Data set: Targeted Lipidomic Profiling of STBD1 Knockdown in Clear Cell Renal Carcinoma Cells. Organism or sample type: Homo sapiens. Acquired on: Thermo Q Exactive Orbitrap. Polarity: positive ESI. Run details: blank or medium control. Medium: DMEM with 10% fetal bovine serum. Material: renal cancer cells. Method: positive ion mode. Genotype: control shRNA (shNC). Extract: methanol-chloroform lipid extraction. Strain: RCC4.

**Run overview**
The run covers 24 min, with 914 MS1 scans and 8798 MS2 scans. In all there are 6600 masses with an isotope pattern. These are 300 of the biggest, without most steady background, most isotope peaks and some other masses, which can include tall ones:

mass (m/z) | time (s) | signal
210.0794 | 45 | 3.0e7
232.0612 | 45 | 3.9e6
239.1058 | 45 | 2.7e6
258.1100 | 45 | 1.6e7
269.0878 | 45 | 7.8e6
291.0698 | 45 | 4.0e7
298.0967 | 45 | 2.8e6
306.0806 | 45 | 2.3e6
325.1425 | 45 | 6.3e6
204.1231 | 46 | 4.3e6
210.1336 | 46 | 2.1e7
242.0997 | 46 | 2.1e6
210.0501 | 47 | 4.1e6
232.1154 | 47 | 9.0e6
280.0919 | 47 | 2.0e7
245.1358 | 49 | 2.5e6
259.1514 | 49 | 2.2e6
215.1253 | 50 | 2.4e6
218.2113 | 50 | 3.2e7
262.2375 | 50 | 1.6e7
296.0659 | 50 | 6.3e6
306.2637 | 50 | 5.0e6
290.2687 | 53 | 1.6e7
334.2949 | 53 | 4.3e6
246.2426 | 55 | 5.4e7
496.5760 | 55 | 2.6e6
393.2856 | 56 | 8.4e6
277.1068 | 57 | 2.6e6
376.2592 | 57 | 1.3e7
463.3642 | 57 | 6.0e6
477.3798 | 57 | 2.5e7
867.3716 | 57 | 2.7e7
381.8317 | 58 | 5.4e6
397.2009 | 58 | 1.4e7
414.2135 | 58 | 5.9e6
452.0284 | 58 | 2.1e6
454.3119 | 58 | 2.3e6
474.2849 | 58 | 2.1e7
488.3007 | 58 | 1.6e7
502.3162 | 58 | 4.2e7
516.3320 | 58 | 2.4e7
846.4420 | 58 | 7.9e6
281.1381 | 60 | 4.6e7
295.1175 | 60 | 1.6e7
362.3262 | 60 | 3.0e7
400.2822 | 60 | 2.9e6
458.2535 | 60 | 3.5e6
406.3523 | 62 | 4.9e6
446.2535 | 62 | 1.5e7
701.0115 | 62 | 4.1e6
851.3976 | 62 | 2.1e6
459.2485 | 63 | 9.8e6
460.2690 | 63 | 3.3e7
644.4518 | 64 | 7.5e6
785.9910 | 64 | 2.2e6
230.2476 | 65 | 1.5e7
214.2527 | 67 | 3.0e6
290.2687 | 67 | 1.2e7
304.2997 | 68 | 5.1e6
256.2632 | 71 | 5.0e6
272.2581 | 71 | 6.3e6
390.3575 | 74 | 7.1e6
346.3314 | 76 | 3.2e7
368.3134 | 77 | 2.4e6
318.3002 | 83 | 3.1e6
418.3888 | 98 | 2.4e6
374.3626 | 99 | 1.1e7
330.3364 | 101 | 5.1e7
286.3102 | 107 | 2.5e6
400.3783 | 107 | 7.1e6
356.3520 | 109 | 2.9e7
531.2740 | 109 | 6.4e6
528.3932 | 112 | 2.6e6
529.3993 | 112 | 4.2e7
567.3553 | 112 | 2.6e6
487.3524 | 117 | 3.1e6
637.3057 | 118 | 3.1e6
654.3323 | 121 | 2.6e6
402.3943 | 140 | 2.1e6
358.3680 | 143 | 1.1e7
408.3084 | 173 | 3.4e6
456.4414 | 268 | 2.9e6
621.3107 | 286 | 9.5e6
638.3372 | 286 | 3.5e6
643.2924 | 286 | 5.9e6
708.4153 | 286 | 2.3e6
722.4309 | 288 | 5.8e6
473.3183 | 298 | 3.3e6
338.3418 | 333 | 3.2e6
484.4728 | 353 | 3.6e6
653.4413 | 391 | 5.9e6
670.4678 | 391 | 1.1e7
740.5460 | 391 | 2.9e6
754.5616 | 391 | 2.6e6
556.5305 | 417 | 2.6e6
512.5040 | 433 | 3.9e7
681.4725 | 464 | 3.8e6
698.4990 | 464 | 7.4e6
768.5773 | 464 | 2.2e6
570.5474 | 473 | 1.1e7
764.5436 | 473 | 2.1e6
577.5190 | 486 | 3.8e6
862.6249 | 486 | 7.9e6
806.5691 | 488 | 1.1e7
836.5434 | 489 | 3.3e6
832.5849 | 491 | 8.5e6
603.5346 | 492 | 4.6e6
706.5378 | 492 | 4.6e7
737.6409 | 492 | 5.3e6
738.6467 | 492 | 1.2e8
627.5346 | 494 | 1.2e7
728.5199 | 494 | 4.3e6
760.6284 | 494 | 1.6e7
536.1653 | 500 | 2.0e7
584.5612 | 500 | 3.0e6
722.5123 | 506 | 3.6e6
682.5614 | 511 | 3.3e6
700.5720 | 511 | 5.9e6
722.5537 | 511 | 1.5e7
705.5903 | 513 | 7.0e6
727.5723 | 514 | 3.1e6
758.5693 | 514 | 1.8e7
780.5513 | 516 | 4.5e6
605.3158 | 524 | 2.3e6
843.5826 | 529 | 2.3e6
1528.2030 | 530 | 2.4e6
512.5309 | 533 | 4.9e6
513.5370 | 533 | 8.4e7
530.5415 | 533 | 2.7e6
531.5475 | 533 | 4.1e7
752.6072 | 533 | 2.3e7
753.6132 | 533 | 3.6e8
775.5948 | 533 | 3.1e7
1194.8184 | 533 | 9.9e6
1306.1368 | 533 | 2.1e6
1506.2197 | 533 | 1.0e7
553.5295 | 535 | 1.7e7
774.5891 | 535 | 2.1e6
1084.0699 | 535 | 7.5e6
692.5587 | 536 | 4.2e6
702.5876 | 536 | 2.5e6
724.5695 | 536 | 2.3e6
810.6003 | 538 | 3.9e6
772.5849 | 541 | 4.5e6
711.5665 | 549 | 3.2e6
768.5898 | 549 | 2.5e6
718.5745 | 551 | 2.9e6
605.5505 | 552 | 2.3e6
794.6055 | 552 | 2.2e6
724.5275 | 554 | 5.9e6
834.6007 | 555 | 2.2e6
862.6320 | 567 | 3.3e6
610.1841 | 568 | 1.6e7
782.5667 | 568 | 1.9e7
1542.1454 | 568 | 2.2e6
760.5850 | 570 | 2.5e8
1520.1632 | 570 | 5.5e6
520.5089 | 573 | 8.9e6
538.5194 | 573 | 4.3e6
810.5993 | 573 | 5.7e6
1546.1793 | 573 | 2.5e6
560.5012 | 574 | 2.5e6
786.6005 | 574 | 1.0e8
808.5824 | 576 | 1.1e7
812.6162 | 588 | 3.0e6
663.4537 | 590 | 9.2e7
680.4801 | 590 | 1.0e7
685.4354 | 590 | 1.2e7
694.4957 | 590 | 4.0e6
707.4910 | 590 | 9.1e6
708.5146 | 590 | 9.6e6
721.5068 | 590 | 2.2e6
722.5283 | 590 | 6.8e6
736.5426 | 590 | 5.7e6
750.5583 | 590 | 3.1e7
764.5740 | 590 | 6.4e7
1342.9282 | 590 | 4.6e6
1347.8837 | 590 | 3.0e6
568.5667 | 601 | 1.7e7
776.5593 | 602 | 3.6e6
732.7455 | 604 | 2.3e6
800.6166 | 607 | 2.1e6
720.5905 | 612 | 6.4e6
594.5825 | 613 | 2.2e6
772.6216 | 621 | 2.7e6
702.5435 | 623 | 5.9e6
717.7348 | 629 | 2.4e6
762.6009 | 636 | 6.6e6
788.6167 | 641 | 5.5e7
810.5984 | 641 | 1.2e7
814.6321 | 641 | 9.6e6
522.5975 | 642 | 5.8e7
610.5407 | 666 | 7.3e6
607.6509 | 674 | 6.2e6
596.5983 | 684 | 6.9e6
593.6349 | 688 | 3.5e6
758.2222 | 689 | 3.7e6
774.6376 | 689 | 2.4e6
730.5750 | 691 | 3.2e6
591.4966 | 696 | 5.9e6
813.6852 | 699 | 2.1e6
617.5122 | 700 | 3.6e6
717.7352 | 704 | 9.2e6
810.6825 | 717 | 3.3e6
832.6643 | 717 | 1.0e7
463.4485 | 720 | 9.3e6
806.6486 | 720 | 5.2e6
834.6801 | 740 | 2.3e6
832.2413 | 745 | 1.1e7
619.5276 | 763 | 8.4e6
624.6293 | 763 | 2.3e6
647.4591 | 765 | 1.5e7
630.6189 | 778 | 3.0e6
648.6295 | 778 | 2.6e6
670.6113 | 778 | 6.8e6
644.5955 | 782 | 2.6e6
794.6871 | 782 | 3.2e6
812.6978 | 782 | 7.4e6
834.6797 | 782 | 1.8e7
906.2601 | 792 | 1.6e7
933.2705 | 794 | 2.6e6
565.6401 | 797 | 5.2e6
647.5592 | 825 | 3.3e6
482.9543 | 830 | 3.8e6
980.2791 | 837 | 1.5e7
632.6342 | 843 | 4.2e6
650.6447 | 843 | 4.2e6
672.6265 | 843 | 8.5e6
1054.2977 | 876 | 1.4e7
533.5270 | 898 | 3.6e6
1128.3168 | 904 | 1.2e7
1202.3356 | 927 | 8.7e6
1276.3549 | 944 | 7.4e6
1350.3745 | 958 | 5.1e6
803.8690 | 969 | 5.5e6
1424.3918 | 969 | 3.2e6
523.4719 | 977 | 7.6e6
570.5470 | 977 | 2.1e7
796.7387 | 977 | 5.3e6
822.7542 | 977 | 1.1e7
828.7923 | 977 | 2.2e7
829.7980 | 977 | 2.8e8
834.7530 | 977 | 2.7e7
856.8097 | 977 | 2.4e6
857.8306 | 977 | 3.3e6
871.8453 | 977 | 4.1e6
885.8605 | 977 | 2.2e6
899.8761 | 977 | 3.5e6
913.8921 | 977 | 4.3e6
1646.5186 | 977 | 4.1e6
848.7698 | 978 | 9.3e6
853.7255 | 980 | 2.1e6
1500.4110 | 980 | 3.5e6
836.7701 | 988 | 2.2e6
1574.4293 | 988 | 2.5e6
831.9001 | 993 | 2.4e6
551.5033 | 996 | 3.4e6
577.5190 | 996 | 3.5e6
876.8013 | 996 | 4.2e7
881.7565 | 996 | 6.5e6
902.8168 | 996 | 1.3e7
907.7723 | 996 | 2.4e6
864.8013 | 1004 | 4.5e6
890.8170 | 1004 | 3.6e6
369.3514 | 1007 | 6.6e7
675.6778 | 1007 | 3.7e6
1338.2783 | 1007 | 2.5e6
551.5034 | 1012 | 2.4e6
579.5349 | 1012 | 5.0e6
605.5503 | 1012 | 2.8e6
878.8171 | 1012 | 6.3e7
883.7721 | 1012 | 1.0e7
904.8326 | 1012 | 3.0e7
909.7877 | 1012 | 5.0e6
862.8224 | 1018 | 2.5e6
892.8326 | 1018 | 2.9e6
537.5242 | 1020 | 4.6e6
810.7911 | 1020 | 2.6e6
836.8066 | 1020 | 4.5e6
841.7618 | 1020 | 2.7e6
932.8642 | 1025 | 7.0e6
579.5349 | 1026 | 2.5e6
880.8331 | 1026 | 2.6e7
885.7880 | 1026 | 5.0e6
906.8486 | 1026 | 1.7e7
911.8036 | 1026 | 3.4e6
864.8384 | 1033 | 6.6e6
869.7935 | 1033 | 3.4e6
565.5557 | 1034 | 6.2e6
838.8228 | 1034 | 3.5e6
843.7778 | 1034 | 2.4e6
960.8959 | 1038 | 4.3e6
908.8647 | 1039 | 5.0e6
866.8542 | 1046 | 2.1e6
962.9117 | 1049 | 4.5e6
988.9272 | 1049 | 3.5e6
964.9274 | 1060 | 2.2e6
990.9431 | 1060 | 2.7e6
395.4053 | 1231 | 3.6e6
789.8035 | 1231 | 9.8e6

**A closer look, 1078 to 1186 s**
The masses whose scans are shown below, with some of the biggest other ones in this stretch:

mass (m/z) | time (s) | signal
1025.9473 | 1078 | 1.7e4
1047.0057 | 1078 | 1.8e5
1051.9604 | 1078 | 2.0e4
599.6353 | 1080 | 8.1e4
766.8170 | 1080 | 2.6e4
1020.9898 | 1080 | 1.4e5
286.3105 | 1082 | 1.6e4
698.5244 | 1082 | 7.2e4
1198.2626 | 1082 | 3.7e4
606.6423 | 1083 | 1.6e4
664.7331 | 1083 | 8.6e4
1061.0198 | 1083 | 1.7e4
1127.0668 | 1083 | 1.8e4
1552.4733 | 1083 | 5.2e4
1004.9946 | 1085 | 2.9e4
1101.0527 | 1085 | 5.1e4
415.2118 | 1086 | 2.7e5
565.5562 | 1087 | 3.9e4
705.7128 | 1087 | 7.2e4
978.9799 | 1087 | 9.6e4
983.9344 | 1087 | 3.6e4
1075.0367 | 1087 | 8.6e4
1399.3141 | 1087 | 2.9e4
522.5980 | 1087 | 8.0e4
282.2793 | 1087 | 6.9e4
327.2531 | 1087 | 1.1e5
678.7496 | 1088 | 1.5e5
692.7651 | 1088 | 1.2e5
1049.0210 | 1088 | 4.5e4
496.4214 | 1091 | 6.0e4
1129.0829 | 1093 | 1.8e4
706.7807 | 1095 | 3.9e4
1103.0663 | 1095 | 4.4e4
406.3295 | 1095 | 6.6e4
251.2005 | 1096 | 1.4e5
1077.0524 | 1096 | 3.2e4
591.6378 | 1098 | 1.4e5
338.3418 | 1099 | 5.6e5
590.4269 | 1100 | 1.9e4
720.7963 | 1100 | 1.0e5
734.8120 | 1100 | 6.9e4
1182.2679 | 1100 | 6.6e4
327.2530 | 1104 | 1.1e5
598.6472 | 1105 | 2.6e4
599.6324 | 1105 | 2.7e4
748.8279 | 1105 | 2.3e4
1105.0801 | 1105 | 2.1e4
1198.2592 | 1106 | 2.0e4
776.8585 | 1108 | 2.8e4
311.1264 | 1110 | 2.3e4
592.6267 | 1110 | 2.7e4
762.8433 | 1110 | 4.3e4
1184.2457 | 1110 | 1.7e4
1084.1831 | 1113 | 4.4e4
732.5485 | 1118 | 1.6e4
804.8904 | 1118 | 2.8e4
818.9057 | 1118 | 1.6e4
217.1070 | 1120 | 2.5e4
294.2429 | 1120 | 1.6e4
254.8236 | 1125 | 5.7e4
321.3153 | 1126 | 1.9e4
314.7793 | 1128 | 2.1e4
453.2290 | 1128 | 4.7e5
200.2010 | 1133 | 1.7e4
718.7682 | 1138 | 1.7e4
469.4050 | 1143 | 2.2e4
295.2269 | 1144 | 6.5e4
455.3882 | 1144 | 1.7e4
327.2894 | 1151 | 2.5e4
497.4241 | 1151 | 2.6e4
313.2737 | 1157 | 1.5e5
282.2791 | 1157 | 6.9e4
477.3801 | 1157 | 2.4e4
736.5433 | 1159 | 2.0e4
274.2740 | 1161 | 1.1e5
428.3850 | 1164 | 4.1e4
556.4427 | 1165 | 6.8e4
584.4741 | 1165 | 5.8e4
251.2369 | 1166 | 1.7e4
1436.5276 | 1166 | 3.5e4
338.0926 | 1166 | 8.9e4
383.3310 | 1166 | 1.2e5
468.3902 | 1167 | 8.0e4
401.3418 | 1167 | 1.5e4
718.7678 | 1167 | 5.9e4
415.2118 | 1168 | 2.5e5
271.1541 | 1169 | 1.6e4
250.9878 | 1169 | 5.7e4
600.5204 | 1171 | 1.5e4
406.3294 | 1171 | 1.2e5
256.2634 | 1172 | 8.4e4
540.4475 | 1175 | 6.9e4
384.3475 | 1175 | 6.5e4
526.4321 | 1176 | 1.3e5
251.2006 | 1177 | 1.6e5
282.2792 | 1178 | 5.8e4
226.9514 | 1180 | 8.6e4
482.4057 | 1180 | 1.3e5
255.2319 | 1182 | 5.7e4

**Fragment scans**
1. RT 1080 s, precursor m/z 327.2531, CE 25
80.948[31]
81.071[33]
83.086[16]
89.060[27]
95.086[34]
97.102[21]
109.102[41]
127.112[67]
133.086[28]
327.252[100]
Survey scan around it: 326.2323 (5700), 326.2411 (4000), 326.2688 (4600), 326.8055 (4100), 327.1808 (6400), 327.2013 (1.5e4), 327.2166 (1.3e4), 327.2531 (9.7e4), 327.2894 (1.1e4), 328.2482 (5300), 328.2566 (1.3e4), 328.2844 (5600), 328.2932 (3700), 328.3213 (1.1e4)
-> Ranked ion formulas (unconfirmed): C19H35O4+, score 0.75. If right, neutral C19H34O4, [M+H]+. If C19H35O4+: fragments: 127.112 C8H15O+, 109.102 C8H13+, 97.102 C7H13+, 95.086 C7H11+, 83.086 C6H11+, 81.071 C6H9+.

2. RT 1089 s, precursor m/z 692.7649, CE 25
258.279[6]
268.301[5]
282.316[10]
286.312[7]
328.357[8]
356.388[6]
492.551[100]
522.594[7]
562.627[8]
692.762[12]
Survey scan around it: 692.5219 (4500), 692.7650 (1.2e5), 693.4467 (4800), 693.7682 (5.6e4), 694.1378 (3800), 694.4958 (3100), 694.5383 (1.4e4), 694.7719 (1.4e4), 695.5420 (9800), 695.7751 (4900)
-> Ranked ion formulas (unconfirmed): C47H98NO+, score 0.76. If right, neutral C47H94O, [M+NH4]+.

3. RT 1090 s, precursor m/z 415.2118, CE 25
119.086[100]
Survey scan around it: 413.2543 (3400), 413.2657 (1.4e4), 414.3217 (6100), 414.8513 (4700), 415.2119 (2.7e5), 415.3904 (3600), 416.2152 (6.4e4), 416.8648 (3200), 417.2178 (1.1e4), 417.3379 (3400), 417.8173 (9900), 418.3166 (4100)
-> Ion formula probably C24H31O6+. Estimated probability 0.65.
Candidates for C24H30O6 [M+H]+, with the chance of each: 0.28 Dimethyldibenzylidene sorbitol, Cc1ccc(C2OC3COC(c4ccc(C)c(C)c4)OC3C(C(O)CO)O2)cc1C; 0.05 CCc1ccc(C2OC3COC(c4ccc(CC)cc4)OC3C(C(O)CO)O2)cc1; 0.67 not listed

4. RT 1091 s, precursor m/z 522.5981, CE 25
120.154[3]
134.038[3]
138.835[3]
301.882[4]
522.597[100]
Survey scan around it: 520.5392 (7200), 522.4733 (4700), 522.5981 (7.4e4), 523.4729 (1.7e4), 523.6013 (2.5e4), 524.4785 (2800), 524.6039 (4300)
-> Ion formula probably C36H76N+.

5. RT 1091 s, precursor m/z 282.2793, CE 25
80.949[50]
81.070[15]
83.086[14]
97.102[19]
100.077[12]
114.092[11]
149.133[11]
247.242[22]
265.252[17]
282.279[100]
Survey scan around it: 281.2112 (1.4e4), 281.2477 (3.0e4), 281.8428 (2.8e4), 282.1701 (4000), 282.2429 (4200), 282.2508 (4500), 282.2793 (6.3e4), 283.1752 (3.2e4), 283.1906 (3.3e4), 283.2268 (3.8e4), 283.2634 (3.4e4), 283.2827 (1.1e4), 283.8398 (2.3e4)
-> Mass differences fit H2O + NH3 to 247.242. Assigned ions: 247.242 C18H31+, 97.102 C7H13+, 83.086 C6H11+, 81.070 C6H9+. Composition C18H36NO+; not identified further. Estimated probability 1.00.

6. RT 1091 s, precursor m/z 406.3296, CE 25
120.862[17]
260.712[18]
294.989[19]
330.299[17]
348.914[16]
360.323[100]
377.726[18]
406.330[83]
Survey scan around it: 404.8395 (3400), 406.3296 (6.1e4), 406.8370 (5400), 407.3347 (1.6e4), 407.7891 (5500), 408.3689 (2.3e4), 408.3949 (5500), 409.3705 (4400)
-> Ion formula probably C23H45NNaO3+. A better scan would help confirm this.

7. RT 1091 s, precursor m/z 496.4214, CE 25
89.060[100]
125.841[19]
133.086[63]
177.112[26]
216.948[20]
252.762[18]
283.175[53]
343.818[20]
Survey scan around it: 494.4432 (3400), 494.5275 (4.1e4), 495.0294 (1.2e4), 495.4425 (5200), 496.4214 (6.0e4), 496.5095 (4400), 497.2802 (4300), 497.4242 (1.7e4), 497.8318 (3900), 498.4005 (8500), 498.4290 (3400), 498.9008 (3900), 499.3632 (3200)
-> Ion C26H58NO7+, likely [M+NH4]+ of C26H54O7; structure open. Estimated probability 0.89.

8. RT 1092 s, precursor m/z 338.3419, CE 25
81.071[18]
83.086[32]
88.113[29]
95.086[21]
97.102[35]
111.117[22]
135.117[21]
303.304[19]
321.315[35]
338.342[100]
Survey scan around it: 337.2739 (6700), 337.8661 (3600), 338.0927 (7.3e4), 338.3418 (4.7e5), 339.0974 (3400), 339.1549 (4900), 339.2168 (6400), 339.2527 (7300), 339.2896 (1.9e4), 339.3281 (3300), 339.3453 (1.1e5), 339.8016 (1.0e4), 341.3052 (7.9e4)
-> Fragment formulas: 97.102 C7H13+, 88.113 C5H14N+, 83.086 C6H11+. Composition C22H44NO+; not identified further. Estimated probability 1.00. Likely class: Fatty Acyls.

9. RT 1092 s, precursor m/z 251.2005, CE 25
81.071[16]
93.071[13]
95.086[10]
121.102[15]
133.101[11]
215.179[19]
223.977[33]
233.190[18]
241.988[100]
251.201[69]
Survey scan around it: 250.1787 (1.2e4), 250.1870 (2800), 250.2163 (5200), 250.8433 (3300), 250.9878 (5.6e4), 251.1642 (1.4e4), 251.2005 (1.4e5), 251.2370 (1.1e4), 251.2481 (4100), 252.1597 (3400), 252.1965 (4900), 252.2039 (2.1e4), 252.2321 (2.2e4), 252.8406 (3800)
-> Mass differences fit H2O to 233.190, 2 H2O to 215.179. Assigned product ions: 233.190 C16H25O+, 215.179 C16H23+, 133.101 C10H13+, 121.102 C9H13+, 93.071 C7H9+, 81.071 C6H9+. Composition C16H27O2+; not identified further.

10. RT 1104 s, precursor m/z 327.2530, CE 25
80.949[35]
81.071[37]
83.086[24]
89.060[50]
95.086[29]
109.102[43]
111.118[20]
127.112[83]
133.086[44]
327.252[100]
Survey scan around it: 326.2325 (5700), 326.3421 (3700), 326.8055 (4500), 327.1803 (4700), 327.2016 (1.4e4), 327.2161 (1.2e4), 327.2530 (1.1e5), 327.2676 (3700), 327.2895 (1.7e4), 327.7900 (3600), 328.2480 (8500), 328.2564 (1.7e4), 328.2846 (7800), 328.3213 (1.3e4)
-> Small ions: 127.112 C8H15O+, 109.102 C8H13+, 95.086 C7H11+, 89.060 C4H9O2+, 81.071 C6H9+.

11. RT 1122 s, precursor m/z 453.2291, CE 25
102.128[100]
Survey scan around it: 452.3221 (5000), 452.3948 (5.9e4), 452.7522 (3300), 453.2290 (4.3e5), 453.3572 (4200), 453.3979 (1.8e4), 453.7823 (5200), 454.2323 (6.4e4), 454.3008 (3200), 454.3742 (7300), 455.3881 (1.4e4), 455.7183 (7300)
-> Small ions: 102.128 C6H16N+. Ranked ion formulas (unconfirmed): C28H29N4O2+, score 0.11.

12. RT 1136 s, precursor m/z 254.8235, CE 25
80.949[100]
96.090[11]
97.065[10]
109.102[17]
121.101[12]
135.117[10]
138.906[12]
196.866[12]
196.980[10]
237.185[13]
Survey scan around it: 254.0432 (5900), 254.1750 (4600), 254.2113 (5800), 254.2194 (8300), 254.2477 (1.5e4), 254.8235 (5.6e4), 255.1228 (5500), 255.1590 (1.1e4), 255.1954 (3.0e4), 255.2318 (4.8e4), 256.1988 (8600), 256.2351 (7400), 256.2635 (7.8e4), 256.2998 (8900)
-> Reads as salt cluster ion (Cl4Na5+). Estimated probability 0.97. The spectrum may be mixed.

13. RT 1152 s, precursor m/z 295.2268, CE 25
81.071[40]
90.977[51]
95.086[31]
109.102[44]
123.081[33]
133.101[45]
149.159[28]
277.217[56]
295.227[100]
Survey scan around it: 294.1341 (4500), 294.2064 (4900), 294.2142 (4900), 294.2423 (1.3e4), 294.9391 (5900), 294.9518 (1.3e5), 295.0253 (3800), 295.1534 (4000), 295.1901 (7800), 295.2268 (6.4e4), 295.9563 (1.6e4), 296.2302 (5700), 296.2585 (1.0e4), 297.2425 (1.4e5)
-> Assigned product ions: 277.217 C18H29O2+, 133.101 C10H13+, 123.081 C8H11O+, 109.102 C8H13+, 95.086 C7H11+, 81.071 C6H9+. Composition C18H31O3+; not identified further. Estimated probability 0.96.

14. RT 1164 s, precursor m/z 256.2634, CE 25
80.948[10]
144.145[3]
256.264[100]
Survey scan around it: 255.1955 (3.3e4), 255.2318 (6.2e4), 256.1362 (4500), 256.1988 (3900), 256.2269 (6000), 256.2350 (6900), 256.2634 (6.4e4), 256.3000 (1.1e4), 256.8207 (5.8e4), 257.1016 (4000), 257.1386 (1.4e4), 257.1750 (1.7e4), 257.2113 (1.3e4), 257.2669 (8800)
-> Composition C16H34NO+; not identified further. This ion alone may not settle the call.

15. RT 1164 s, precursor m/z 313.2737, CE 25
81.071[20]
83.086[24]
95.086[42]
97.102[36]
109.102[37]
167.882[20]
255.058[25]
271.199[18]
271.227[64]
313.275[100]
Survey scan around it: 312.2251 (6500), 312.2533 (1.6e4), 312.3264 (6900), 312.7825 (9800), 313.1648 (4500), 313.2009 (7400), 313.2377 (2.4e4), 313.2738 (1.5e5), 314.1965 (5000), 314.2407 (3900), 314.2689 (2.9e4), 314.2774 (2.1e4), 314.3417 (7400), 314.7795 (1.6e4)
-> Mass differences fit C3H6 to 271.227. Fragment formulas: 109.102 C8H13+, 97.102 C7H13+, 95.086 C7H11+. Composition C19H37O3+; not identified further. Estimated probability 0.97.

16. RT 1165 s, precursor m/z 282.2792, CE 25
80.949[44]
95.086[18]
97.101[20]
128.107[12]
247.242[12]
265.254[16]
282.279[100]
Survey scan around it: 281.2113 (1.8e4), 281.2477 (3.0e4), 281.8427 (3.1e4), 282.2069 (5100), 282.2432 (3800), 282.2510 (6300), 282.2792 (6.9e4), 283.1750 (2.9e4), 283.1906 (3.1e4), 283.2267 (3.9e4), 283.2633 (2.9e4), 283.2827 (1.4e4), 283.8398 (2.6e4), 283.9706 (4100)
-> Mass differences fit NH3 to 265.254. Fragments: 265.254 C18H33O+, 128.107 C7H14NO+, 97.101 C7H13+, 95.086 C7H11+. Composition C18H36NO+; not identified further. Possibly formed in the source. Estimated probability 1.00.

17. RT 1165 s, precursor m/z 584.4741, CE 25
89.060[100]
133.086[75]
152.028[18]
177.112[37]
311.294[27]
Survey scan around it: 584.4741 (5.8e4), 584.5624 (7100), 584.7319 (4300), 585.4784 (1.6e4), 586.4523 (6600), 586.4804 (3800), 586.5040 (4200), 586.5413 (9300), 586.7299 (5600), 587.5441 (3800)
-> Peaks explained: 133.086 C6H13O3+, 89.060 C4H9O2+. Tentatively CCCCCCCCCCCCCCOCCOCCOCCOCCOCCOCCOCCOCCO or a related isomer (C30H62O9, [M+NH4]+). Estimated probability 0.51.
Candidates for C30H62O9 [M+NH4]+, with the chance of each: 0.42 CCCCCCCCCCCCCCOCCOCCOCCOCCOCCOCCOCCOCCO; 0.07 CCCCCCCCOCCOCCOCCOCCOCCOCCOCCOCCOCCCCCC; 0.05 CCCCCCCOCCOCCOCCOCCOCCOCCOCCOCCOCCCCCCC; 0.03 CCCCCCCCOCCOCCOCCOCCOCCOCCOCCOOCCCCCCCC; 0.43 not listed

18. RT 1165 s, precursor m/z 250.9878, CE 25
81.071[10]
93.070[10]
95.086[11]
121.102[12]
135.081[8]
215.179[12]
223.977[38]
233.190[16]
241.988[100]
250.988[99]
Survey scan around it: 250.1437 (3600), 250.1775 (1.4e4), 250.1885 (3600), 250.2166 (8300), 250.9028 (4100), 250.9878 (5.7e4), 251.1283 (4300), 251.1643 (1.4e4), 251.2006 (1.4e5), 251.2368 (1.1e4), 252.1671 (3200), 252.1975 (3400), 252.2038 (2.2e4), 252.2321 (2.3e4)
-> Mass differences fit HCN to 223.977. The spectrum may be mixed.

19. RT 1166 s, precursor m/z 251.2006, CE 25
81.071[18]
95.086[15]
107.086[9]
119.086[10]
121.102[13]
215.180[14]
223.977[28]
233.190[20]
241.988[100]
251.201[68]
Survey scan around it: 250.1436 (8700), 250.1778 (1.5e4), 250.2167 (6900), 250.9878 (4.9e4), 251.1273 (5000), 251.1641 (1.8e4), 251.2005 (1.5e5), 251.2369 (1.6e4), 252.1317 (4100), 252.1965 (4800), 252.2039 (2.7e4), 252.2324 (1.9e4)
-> Mass differences fit 2 H2O to 215.180. Assigned ions: 215.180 C16H23+, 121.102 C9H13+, 119.086 C9H11+, 107.086 C8H11+, 95.086 C7H11+, 81.071 C6H9+. Composition C16H27O2+; not identified further.

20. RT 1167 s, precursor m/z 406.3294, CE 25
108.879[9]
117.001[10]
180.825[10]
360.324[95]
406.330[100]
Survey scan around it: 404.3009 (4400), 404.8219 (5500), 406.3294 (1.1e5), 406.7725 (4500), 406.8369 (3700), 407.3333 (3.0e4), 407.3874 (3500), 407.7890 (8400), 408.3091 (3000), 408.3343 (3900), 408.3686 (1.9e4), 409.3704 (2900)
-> Ion formula probably C23H45NNaO3+.

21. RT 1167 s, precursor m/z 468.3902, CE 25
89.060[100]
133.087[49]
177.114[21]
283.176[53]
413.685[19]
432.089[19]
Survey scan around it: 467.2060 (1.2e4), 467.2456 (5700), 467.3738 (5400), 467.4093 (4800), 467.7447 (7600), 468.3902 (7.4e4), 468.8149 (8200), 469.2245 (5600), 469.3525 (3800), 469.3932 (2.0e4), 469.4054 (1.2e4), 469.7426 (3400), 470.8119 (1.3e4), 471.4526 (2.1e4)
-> Ion C24H54NO7+, likely [M+NH4]+ of C24H50O7; structure open. Estimated probability 0.88. Likely class: Organooxygen compounds.
Candidates for C24H50O7 [M+NH4]+, with the chance of each: 0.15 Hexaethylene glycol monododecyl ether, CCCCCCCCCCCCOCCOCCOCCOCCOCCOCCO; 0.05 CCCCCCCCCCC(C)OCCOCCOCCOCCOCCOCCO (in silico); 0.04 CCCCCCCC(CCCC)OCCOCCOCCOCCOCCOCCO; 0.76 not listed

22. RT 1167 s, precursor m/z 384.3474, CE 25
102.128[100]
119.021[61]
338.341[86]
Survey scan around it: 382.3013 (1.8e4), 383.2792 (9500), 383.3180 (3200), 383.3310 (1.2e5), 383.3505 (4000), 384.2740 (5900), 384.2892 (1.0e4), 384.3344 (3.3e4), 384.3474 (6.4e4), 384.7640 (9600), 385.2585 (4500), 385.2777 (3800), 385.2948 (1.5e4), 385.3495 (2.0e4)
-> Ion formula probably C23H46NO3+.

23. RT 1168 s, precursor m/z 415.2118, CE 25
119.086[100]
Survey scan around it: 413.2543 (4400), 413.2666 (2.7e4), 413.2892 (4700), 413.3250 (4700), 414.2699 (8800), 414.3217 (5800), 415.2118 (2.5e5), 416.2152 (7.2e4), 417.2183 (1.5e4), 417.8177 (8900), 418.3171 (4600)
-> Ion formula probably C24H31O6+. Estimated probability 0.81.
Candidates for C24H30O6 [M+H]+, with the chance of each: 0.28 Dimethyldibenzylidene sorbitol, Cc1ccc(C2OC3COC(c4ccc(C)c(C)c4)OC3C(C(O)CO)O2)cc1C; 0.07 CCc1ccc(C2OC3COC(c4ccc(CC)cc4)OC3C(C(O)CO)O2)cc1; 0.65 not listed

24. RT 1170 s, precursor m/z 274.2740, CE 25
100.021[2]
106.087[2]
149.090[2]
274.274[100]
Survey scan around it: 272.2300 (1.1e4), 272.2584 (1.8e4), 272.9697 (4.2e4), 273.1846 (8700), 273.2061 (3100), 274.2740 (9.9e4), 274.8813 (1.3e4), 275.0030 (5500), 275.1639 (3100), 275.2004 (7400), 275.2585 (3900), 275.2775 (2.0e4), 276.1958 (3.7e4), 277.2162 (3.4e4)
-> Ion formula probably C16H36NO2+.

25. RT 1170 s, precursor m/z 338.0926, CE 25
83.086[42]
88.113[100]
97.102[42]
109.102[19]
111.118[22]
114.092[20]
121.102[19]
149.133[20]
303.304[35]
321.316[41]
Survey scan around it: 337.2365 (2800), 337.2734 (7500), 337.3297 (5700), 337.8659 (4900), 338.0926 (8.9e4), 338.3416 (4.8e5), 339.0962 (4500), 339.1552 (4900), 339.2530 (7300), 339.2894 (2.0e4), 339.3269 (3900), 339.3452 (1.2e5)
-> Small ions: 114.092 C6H12NO+, 111.118 C8H15+, 97.102 C7H13+, 88.113 C5H14N+, 83.086 C6H11+. The spectrum may be mixed.

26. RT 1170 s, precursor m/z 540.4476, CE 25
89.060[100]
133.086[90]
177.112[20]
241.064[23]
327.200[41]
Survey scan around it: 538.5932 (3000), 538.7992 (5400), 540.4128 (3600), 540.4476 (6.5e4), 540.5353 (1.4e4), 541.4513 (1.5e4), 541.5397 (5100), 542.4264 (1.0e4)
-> Tentatively CCCCCCCCCCCCCCOCCOCCOCCOCCOCCOCCOCCO or a related isomer (C28H58O8, [M+NH4]+). Estimated probability 0.60. Likely class: Organooxygen compounds.

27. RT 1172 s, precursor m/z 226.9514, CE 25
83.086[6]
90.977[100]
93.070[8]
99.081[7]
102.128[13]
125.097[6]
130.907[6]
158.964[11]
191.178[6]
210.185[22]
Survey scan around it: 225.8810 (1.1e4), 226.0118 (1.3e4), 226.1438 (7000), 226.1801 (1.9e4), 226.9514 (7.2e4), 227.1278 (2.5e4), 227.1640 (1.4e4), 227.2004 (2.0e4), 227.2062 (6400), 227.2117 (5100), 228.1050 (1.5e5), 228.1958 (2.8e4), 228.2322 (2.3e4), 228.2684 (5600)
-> Likely salt cluster ion. Estimated probability 0.97. The spectrum may be mixed.

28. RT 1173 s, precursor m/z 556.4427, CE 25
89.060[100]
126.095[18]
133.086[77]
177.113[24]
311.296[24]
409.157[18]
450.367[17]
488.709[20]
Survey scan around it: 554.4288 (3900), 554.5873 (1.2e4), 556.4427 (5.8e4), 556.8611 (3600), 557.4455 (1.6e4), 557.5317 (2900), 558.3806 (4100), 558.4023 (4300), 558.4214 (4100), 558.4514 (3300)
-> Peaks explained: 133.086 C6H13O3+, 89.060 C4H9O2+. Tentatively Octaethylene glycol monododecyl ether, CCCCCCCCCCCCOCCOCCOCCOCCOCCOCCOCCOCCO or a related isomer (C28H58O9, [M+NH4]+). Estimated probability 0.52. Likely class: Organooxygen compounds.
Candidates for C28H58O9 [M+NH4]+, with the chance of each: 0.43 Octaethylene glycol monododecyl ether, CCCCCCCCCCCCOCCOCCOCCOCCOCCOCCOCCOCCO; 0.57 not listed

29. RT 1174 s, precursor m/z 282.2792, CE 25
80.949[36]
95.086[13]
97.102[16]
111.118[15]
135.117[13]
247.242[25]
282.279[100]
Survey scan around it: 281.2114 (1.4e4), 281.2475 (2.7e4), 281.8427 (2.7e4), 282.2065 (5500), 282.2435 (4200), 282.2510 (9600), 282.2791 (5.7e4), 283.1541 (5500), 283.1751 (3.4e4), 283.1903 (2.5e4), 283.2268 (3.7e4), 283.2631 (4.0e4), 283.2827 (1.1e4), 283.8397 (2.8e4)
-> Mass differences fit H2O + NH3 to 247.242. Fragment formulas: 111.118 C8H15+, 97.102 C7H13+, 95.086 C7H11+. Composition C18H36NO+; not identified further.

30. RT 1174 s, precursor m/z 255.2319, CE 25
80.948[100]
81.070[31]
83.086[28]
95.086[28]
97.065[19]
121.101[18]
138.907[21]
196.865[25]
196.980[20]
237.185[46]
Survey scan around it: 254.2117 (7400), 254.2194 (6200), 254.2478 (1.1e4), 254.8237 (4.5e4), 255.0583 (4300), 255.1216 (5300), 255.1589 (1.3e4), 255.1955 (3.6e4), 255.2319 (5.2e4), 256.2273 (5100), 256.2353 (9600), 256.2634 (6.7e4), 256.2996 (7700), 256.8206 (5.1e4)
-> Ion formula probably C16H31O2+. The call may need more than this one scan. Much of the strong signal is not assigned to this ion. The spectrum may be mixed.

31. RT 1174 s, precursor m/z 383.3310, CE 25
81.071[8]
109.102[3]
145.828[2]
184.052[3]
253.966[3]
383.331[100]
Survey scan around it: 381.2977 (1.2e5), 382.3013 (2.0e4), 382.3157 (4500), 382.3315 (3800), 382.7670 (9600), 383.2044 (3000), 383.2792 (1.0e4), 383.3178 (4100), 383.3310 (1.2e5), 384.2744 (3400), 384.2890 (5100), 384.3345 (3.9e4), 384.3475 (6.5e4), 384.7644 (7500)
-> Assigned product ions: 109.102 C8H13+, 81.071 C6H9+. Ion formula probably C27H43O+. Estimated probability 0.69.
Candidates for C27H42O [M+H]+, with the chance of each: 0.27 CC(C)CCCC(C)C1CCC2C3C(C=O)=C4C=CCCC4(C)C3CCC12C; 0.09 CC(C)CCCC(C)C1CCC2C3CC(=O)C4=CC=CCC4(C)C3CCC12C; 0.07 CC(C=O)CCCC(C)C1CCC2C3C=CC4=CCCCC4(C)C3CCC12C; 0.57 not listed

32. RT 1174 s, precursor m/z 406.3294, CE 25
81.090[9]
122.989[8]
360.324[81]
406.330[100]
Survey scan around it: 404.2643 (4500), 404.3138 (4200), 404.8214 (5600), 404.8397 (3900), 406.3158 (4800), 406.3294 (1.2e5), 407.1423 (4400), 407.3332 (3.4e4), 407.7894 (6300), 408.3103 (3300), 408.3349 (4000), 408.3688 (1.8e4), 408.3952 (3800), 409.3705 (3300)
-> Ion formula probably C23H45NNaO3+. A better scan would help confirm this.

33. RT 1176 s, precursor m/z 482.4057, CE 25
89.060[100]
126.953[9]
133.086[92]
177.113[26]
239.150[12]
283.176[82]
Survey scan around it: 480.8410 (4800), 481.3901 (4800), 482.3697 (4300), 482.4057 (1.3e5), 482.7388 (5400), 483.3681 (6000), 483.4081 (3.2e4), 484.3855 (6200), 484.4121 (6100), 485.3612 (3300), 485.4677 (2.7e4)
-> Fragments: 283.176 C12H27O7+, 239.150 C10H23O6+. Ion C25H56NO7+, likely [M+NH4]+ of C25H52O7; structure open. Estimated probability 0.88. Likely class: Organooxygen compounds.
Candidates for C25H52O7 [M+NH4]+, with the chance of each: 0.16 CCCCCCCCCCCCCOCCOCCOCCOCCOCCOCCO; 0.08 CCCCCCCCCCCC(C)OCCOCCOCCOCCOCCOCCO (in silico); 0.76 not listed

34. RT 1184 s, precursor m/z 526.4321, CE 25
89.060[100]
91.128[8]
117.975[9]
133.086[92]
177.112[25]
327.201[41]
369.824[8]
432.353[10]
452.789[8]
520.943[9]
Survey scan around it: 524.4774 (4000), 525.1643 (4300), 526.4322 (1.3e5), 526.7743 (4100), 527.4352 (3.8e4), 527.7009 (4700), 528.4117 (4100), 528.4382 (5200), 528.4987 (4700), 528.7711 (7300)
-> Ion formula probably C27H60NO8+. The call may need more than this one scan. Estimated probability 0.71.
Candidates for C27H56O8 [M+NH4]+, with the chance of each: 0.11 CCCCCCCCCCCCCOCCOCCOCCOCCOCCOCCOCCO; 0.09 CC(C)CCCCCCCCCCOCCOCCOCCOCCOCCOCCOCCO; 0.80 not listed

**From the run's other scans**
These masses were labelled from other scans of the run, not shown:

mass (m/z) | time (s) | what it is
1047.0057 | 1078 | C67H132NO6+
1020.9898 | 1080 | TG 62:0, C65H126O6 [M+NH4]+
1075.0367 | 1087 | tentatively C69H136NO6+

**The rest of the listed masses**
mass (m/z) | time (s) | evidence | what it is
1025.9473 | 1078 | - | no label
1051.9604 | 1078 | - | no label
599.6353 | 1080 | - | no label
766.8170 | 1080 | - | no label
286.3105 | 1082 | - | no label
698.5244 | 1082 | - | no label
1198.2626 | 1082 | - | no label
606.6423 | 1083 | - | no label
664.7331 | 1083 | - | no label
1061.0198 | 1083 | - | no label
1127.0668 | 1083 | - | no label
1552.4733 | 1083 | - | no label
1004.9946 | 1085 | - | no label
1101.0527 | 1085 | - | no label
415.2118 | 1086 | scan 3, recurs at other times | tentatively C24H31O6+ (perhaps background, or a peak's tail)
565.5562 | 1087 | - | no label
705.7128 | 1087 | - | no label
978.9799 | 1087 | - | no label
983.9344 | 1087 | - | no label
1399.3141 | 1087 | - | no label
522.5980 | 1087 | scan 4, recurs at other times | tentatively C36H76N+ (perhaps background, or a peak's tail)
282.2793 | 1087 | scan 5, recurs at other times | C18H36NO+ (perhaps background, or a peak's tail)
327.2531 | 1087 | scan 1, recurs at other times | no label (perhaps background, or a peak's tail)
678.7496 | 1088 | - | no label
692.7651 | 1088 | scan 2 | no label
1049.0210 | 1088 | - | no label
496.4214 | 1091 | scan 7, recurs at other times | probably C26H54O7 [M+NH4]+ (perhaps background, or a peak's tail)
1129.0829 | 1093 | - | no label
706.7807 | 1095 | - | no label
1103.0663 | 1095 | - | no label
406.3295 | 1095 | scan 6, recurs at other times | tentatively C23H45NNaO3+ (perhaps background, or a peak's tail)
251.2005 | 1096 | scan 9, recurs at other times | probably C16H27O2+ (perhaps background, or a peak's tail)
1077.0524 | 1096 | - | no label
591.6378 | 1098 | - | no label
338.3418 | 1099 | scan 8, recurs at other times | C22H44NO+ (perhaps background, or a peak's tail)
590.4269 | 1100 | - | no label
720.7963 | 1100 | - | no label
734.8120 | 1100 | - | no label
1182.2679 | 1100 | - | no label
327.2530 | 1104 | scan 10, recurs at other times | no label (perhaps background, or a peak's tail)
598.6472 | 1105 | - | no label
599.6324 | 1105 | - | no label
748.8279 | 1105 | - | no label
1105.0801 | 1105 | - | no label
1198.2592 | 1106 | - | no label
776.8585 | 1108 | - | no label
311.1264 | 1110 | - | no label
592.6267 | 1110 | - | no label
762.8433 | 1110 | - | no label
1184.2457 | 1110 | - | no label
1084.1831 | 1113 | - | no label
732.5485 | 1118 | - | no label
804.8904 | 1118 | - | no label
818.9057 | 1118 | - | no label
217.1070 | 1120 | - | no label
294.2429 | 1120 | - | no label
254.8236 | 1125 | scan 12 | probably a salt cluster ion
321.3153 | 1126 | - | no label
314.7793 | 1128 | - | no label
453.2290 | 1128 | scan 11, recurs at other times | no label (perhaps background, or a peak's tail)
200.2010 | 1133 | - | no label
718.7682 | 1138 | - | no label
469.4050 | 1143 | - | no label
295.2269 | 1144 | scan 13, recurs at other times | C18H31O3+ (perhaps background, or a peak's tail)
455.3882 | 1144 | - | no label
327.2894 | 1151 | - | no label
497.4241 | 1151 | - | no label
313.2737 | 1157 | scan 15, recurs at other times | C19H37O3+ (perhaps background, or a peak's tail)
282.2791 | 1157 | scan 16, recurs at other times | C18H36NO+ (perhaps background, or a peak's tail)
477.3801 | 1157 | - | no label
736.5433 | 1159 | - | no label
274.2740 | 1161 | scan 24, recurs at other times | tentatively C16H36NO2+ (perhaps background, or a peak's tail)
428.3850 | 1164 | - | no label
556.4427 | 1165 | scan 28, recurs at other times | tentatively Octaethylene glycol monododecyl ether or an isomer, C28H58O9 [M+NH4]+, usually a lab contaminant (perhaps background, or a peak's tail)
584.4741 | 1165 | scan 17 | tentatively CCCCCCCCCCCCCCOCCOCCOCCOCCOCCOCCOCCOCCO or an isomer, C30H62O9 [M+NH4]+, usually a lab contaminant
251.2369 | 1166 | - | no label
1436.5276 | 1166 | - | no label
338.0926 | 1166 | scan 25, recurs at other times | no label (perhaps background, or a peak's tail)
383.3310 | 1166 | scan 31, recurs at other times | tentatively C27H43O+ (perhaps background, or a peak's tail)
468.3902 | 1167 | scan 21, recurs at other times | probably C24H50O7 [M+NH4]+ (perhaps background, or a peak's tail)
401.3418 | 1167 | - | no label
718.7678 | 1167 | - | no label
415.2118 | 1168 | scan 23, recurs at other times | tentatively C24H31O6+ (perhaps background, or a peak's tail)
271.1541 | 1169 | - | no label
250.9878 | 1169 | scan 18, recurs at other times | no label (perhaps background, or a peak's tail)
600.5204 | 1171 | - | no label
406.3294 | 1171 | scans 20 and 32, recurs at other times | tentatively C23H45NNaO3+ (perhaps background, or a peak's tail)
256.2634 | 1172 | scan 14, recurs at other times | probably C16H34NO+ (perhaps background, or a peak's tail)
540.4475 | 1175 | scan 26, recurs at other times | tentatively CCCCCCCCCCCCCCOCCOCCOCCOCCOCCOCCOCCO or an isomer, C28H58O8 [M+NH4]+, usually a lab contaminant (perhaps background, or a peak's tail)
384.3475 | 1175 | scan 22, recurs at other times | tentatively C23H46NO3+ (perhaps background, or a peak's tail)
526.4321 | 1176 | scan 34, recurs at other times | tentatively C27H60NO8+ (perhaps background, or a peak's tail)
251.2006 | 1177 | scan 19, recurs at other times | probably C16H27O2+ (perhaps background, or a peak's tail)
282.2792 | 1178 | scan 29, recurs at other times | probably C18H36NO+ (perhaps background, or a peak's tail)
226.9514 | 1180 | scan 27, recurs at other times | probably a salt cluster ion (perhaps background, or a peak's tail)
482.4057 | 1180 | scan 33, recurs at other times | probably C25H52O7 [M+NH4]+ (perhaps background, or a peak's tail)
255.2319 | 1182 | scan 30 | tentatively C16H31O2+ (the spectrum may be mixed)